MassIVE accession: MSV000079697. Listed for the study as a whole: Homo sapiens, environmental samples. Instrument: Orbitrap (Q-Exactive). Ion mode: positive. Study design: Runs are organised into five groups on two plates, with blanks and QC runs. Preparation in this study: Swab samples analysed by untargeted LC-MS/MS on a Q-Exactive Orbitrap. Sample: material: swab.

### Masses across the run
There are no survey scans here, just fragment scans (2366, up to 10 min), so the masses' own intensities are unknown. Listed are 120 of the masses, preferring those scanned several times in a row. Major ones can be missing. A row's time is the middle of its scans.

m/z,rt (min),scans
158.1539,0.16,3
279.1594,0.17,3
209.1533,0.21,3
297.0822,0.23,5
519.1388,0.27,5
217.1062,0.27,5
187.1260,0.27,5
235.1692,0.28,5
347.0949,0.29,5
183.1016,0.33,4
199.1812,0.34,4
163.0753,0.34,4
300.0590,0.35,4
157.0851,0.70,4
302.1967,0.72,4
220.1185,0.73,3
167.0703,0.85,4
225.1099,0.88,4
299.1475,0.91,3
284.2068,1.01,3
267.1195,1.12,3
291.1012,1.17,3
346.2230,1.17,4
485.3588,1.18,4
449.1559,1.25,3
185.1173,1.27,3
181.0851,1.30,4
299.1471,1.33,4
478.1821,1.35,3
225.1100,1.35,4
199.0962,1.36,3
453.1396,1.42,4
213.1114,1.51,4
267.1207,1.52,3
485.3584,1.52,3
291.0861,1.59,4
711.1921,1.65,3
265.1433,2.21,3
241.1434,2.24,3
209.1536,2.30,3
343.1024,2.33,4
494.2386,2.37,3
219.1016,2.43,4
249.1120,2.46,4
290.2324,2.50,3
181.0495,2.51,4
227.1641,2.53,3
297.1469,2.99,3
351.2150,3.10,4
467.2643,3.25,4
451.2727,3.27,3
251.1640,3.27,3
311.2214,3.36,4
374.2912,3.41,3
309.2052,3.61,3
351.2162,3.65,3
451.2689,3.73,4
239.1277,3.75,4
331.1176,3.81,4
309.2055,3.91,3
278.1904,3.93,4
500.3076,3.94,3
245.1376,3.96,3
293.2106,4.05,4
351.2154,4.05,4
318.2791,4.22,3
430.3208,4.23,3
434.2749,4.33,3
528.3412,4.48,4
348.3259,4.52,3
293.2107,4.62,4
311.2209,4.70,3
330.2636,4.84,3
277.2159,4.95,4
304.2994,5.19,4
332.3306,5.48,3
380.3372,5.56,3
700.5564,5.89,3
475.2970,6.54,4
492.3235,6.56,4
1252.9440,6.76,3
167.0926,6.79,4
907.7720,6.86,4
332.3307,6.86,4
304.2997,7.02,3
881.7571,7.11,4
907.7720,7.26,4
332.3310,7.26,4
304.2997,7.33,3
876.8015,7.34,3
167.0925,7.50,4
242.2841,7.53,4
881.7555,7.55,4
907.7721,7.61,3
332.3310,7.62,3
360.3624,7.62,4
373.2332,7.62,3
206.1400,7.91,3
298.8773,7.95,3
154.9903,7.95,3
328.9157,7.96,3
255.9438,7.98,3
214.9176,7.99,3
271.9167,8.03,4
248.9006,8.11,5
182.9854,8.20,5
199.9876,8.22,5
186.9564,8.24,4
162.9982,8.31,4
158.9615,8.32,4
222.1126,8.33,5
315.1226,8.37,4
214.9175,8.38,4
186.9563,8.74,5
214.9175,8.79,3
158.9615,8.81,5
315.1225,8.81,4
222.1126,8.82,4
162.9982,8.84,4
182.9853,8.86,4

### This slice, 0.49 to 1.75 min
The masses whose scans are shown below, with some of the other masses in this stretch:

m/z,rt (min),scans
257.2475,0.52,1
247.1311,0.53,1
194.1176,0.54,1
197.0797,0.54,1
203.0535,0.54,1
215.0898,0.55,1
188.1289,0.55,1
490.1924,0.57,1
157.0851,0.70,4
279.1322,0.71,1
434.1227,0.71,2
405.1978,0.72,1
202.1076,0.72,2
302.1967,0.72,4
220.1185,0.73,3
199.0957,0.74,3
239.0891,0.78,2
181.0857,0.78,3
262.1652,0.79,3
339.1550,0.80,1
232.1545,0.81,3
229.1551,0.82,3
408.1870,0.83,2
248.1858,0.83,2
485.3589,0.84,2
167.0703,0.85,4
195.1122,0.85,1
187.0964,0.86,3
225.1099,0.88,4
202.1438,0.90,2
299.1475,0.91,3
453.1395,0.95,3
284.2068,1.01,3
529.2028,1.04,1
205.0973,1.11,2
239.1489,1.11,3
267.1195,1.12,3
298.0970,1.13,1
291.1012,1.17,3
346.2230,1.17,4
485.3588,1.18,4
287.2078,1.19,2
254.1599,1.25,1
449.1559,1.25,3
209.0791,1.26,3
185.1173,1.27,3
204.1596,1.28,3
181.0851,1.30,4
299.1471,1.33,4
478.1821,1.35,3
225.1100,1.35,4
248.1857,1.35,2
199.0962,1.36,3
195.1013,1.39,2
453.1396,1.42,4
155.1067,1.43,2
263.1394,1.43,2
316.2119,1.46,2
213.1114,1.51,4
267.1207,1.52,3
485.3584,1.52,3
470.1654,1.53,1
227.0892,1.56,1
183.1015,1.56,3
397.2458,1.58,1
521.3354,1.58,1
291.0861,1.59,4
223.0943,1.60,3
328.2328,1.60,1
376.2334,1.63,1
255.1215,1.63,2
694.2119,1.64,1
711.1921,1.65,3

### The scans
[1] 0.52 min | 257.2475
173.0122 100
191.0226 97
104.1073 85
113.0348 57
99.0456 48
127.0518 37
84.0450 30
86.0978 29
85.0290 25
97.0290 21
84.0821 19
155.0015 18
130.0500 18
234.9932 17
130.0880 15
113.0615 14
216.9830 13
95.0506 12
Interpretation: Likely inorganic or metal-containing ion. This scan alone may not settle the call. Confidence 0.78.

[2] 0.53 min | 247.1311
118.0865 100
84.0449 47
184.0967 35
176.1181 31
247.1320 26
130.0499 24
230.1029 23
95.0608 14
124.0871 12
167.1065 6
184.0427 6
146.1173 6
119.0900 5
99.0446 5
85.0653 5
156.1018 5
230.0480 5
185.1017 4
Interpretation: Small ions: 99.0446 C5H7O2+, 95.0608 C5H7N2+, 85.0653 C5H9O+, 84.0449 C4H6NO+. Often a marker: 84.0449 (glutamate or glutamine fragment); isomers are possible. No confident formula. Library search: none.

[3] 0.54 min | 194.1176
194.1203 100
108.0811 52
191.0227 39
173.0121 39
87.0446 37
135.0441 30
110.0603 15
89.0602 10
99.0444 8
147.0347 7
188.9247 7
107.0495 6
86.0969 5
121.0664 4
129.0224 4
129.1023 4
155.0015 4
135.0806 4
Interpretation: Precursor loses C3H9N to 135.0441. Small ions: 110.0603 C6H8NO+, 108.0811 C7H10N+, 99.0444 C5H7O2+, 89.0602 C4H9O2+, 87.0446 C4H7O2+. Often a marker: 89.0602 (polyethylene glycol unit); isomers are possible. No confident formula. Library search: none.

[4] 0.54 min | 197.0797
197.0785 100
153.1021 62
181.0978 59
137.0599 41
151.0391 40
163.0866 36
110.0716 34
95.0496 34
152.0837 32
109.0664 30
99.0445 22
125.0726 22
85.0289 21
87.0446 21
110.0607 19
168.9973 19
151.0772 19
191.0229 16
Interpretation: Precursor loses C2H6O to 151.0391, C2H4O2 to 137.0599. Ion formula probably C8H14NaO4+.

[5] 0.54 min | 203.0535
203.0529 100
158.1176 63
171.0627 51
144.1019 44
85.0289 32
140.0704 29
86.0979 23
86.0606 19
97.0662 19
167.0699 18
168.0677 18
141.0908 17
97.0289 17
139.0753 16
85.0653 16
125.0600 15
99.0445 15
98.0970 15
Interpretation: Small ions: 125.0600 C7H9O2+, 99.0445 C5H7O2+, 97.0289 C5H5O2+. No confident formula. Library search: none.

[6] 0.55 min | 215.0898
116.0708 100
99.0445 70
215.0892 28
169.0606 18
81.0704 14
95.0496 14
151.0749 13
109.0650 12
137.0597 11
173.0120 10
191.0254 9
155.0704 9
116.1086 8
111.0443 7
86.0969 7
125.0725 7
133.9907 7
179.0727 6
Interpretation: Precursor loses CH2O2 + H2O to 151.0749. Ion formula probably C8H16NaO5+. The call may need more than this one scan.

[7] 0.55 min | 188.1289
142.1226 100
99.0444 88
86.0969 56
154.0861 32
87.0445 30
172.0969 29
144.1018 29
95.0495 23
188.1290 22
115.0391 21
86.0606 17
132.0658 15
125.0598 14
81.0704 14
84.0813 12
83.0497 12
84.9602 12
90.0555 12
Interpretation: Precursor loses CH2O2 to 142.1226, C4H8 to 132.0658. Ion C9H18NO3+, likely [M+H]+ of C9H17NO3; structure open. Confidence 0.79.

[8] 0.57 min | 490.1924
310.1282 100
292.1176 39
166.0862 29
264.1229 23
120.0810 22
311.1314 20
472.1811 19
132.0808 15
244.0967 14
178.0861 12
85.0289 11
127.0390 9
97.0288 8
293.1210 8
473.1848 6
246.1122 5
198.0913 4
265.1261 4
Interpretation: Ion C21H32NO12+, likely [M+H]+ of C21H31NO12; structure open. Confidence 0.99.
Structure candidates for C21H31NO12 [M+H]+, most likely first: 24% O=C(O)C(Cc1ccccc1)NCC1(O)OCC(O)C(OC2OC(CO)C(O)C(O)C2O)C1O | 6% O=C(O)C(Cc1ccccc1)NCC1(O)OC(CO)C(OC2OC(CO)C(O)C(O)C2O)C1O (in silico) | 70% other

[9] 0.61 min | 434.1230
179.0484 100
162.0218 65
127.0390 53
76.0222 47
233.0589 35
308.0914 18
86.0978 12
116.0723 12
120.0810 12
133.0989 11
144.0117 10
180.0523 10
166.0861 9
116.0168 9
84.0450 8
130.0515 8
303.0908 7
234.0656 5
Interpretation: Ion C16H24N3O9S+, likely [M+H]+ of C16H23N3O9S; structure open. Confidence 0.94. Class: Carboxylic acids and derivatives.

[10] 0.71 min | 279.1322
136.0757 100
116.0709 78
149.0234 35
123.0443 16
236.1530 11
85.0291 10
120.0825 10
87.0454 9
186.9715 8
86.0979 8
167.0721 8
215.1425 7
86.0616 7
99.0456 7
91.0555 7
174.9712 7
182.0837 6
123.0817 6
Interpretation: Ion C14H19N2O4+, likely [M+H]+ of C14H18N2O4; structure open. Confidence 0.98.
Structure candidates for C14H18N2O4 [M+H]+, most likely first: 17% tyrosyl-proline, NC(Cc1ccc(O)cc1)C(=O)N1CCCC1C(=O)O | 83% other

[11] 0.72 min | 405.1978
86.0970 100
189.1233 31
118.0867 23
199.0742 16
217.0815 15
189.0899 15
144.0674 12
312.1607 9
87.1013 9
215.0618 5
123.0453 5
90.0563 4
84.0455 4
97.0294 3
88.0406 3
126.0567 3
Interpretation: Ion C16H29N4O8+, likely [M+H]+ of C16H28N4O8; structure open. Confidence 0.99. Class: Polypeptides.
Structure candidates for C16H28N4O8 [M+H]+, most likely first: 14% CC(C)CC(NC(=O)C(NC(=O)C(N)CC(=O)O)C(C)O)C(=O)NCC(=O)O (in silico) | 4% CCC(C)C(NC(=O)C(NC(=O)C(N)CC(=O)O)C(C)O)C(=O)NCC(=O)O (in silico) | 82% other

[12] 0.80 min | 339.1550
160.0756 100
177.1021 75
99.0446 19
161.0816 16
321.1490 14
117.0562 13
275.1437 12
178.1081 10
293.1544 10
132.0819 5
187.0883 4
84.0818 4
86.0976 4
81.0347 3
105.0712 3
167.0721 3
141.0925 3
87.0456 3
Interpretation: Precursor loses C6H10O5 to 177.1021. Small ions: 99.0446 C5H7O2+. No confident formula. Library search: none.

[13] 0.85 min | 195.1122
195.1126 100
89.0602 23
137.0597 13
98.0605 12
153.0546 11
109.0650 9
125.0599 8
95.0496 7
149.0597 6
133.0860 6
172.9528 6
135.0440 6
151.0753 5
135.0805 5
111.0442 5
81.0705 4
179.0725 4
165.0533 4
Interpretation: The ion is C10H15N2O2+. Confidence 0.90.

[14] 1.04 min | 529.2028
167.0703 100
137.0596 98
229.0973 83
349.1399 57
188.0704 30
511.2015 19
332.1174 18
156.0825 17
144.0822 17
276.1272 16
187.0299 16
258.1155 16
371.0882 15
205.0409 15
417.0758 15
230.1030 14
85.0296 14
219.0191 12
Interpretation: Precursor loses C6H12O6 to 349.1399. Ion C23H33N2O12+, likely [M+H]+ of C23H32N2O12; structure open. This scan alone may not settle the call. Confidence 0.91.

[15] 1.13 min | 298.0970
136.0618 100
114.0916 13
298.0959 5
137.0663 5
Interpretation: C11H15N5O3S, seen as [M+H]+; assigned to 5'-methylthioadenosine, CSCC1OC(n2cnc3c(N)ncnc32)C(O)C1O. Confidence 0.94. Class: 5'-deoxyribonucleosides.
Structure candidates for C11H15N5O3S [M+H]+, most likely first: 94% 5'-methylthioadenosine, CSCC1OC(n2cnc3c(N)ncnc32)C(O)C1O | 6% other

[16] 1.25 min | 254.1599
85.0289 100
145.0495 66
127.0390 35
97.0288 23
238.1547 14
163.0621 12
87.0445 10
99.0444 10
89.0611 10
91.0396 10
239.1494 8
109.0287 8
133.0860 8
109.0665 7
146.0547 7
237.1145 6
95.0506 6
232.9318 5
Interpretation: Ion C10H24NO6+, likely [M+NH4]+ of C10H20O6; structure open. Confidence 0.94.
Structure candidates for C10H20O6 [M+NH4]+, most likely first: 29% Butyl-a-glucopyranoside, CCCCOC1OC(CO)C(O)C(O)C1O | 9% 2-butan-2-yloxy-6-(hydroxymethyl)oxane-3,4,5-triol, CCC(C)OC1OC(CO)C(O)C(O)C1O | 7% 2-(hydroxymethyl)-6-(2-methylpropoxy)oxane-3,4,5-triol, CC(C)COC1OC(CO)C(O)C(O)C1O | 3% n-butyl-beta-d-fructopyranoside, CCCCOC1(CO)OCC(O)C(O)C1O | 52% other

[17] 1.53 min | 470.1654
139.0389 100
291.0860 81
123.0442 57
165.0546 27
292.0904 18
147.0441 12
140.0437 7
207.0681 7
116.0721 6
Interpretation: Tentatively Catechin 7-O-glucopyranoside, OCC1OC(Oc2cc(O)c3c(c2)OC(c2ccc(O)c(O)c2)C(O)C3)C(O)C(O)C1O or a related isomer (C21H24O11, [M+NH4]+). Confidence 0.53. Class: Flavonoids.
Structure candidates for C21H24O11 [M+NH4]+, most likely first: 38% Catechin 7-O-glucopyranoside, OCC1OC(Oc2cc(O)c3c(c2)OC(c2ccc(O)c(O)c2)C(O)C3)C(O)C(O)C1O | 11% Catechin 3-O-glucose, OCC1OC(OC2Cc3c(O)cc(O)cc3OC2c2ccc(O)c(O)c2)C(O)C(O)C1O | 10% Catechin-5-O-glucoside, OCC1OC(Oc2cc(O)cc3c2CC(O)C(c2ccc(O)c(O)c2)O3)C(O)C(O)C1O | 4% Catechin 3'-glucoside, OCC1OC(Oc2cc(C3Oc4cc(O)cc(O)c4CC3O)ccc2O)C(O)C(O)C1O | 4% Catechin 4'-O-glucopyranoside, OCC1OC(Oc2ccc(C3Oc4cc(O)cc(O)c4CC3O)cc2O)C(O)C(O)C1O | 33% other

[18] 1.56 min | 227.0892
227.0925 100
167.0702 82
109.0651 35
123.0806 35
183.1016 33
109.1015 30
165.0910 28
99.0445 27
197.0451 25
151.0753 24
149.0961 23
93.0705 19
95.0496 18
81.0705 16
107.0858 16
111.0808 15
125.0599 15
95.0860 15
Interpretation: Small ions: 111.0808 C7H11O+, 99.0445 C5H7O2+, 95.0860 C7H11+, 81.0705 C6H9+. No confident formula. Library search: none.

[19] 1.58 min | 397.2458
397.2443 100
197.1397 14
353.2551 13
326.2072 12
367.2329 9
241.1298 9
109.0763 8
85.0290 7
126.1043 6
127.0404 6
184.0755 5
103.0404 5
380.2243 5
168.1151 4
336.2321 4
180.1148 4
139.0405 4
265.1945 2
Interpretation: Precursor loses CO2 to 353.2551. Small ions: 109.0763 C6H9N2+, 85.0290 C4H5O2+. No confident formula. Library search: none.

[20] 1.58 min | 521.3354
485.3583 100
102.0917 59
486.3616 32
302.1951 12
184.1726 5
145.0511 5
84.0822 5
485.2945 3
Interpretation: Precursor loses HCl to 485.3583. Small ions: 102.0917 C5H12NO+. No confident formula. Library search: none.

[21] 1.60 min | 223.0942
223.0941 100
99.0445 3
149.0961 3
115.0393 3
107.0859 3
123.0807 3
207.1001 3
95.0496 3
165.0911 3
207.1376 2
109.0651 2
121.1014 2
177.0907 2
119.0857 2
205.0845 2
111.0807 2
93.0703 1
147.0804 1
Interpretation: Precursor loses H2O to 205.0845. Ion C10H16NaO4+, likely [M+Na]+ of C10H16O4; structure open. Confidence 0.85.

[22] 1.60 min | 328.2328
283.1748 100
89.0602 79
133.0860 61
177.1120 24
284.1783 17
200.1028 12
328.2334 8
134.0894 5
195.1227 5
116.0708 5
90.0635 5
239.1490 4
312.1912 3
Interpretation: Precursor loses C2H7N to 283.1748. Tentatively CCOCCOCCOCCOCCOCCOCCO (C14H30O7, [M+NH4]+). Confidence 0.61. Class: Organooxygen compounds.
Structure candidates for C14H30O7 [M+NH4]+, most likely first: 61% CCOCCOCCOCCOCCOCCOCCO | 39% other

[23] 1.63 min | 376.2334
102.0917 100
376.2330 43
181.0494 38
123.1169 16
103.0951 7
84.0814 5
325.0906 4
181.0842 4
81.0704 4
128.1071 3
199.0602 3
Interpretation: Small ions: 123.1169 C9H15+, 102.0917 C5H12NO+, 84.0814 C5H10N+. No confident formula. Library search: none.

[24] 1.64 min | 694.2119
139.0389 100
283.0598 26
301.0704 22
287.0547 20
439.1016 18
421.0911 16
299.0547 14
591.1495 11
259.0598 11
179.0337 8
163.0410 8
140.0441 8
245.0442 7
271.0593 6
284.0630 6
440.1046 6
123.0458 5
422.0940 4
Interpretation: Candidate ion formulas, none certain: C35H36NO14+ 0.31. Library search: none.

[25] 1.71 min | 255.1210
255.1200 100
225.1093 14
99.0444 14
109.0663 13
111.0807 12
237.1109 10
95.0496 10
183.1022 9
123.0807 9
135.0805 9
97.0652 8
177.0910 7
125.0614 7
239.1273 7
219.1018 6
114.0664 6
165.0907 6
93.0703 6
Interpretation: Precursor loses H2O to 237.1109. Ion formula probably C11H20NaO5+. Another ion of the same compound would help confirm this. Confidence 0.77.

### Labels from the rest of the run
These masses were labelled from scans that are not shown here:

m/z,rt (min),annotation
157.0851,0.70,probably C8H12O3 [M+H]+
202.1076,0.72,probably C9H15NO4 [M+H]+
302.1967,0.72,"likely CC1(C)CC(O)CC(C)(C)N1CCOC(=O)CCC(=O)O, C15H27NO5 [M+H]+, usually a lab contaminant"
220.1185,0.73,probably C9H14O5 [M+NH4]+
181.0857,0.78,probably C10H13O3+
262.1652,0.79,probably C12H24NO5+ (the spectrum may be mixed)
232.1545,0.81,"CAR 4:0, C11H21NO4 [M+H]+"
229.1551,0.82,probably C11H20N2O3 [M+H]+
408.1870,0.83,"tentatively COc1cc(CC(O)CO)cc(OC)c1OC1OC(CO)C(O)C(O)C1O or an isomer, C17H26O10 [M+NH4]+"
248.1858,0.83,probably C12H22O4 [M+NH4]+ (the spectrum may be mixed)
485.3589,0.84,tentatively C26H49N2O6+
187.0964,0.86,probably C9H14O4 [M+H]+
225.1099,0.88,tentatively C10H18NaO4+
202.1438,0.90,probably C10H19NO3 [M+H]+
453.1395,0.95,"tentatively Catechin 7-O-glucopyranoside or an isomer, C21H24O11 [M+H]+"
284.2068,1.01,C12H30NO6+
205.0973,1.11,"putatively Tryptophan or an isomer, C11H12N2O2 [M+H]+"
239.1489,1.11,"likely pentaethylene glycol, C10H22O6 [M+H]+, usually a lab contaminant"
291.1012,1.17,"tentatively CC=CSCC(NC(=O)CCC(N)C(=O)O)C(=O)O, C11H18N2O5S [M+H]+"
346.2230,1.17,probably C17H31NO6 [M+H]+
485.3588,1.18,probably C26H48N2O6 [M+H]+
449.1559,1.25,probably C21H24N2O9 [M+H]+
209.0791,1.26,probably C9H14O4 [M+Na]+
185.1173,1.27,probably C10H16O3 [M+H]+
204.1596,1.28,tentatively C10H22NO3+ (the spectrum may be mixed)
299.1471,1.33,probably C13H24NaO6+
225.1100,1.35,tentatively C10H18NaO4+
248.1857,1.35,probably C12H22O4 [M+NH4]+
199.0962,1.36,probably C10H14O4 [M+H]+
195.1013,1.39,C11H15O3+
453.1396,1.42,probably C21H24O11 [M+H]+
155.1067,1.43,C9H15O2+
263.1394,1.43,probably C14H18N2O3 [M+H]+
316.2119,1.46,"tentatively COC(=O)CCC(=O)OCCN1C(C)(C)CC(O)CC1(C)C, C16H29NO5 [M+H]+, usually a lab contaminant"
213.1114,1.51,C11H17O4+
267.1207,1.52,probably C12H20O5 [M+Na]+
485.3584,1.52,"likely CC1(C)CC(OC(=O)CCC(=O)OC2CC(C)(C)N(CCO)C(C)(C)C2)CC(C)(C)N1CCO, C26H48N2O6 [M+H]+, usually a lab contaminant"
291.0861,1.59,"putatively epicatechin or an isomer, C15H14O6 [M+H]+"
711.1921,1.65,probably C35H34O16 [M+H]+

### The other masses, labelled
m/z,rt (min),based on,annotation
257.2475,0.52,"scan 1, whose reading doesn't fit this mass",not assigned
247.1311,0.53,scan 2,not assigned
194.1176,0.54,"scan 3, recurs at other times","not assigned (perhaps background, or a peak's tail)"
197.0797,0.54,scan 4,tentatively C8H14NaO4+
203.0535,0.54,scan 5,not assigned
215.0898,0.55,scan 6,tentatively C8H16NaO5+
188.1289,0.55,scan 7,probably C9H17NO3 [M+H]+
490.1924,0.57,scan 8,probably C21H31NO12 [M+H]+
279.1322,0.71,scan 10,probably C14H18N2O4 [M+H]+
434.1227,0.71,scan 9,probably C16H23N3O9S [M+H]+
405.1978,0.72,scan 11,probably C16H28N4O8 [M+H]+
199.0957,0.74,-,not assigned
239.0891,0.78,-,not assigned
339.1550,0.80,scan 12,not assigned
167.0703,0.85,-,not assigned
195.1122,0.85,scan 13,C10H15N2O2+
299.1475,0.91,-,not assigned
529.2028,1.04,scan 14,probably C23H32N2O12 [M+H]+
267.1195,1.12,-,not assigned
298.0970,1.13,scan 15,"5'-methylthioadenosine, C11H15N5O3S [M+H]+"
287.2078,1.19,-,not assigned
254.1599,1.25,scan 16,probably C10H20O6 [M+NH4]+
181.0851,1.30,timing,probably [M+H-H2O]+ of the molecule that gives 199.0962 (C10H14O4)
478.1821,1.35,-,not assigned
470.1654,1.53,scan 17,"tentatively Catechin 7-O-glucopyranoside or an isomer, C21H24O11 [M+NH4]+"
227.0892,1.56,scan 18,not assigned
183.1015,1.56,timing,probably [M+H-H2O]+ of the molecule that gives 223.0943 (C10H16O4)
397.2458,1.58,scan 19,not assigned
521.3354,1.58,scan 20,not assigned
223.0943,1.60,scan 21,probably C10H16O4 [M+Na]+
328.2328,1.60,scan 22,"tentatively CCOCCOCCOCCOCCOCCOCCO, C14H30O7 [M+NH4]+, usually a lab contaminant"
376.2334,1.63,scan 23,not assigned
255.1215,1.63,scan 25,tentatively C11H20NaO5+
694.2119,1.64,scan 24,not assigned

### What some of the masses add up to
- At 1.36 min, 2 masses probably come from one molecule, C10H14O4: 199.0962 [M+H]+ and 181.0851 [M+H-H2O]+.
- At 1.60 min, 2 masses probably come from one molecule, C10H16O4: 223.0943 [M+Na]+ and 183.1015 [M+H-H2O]+.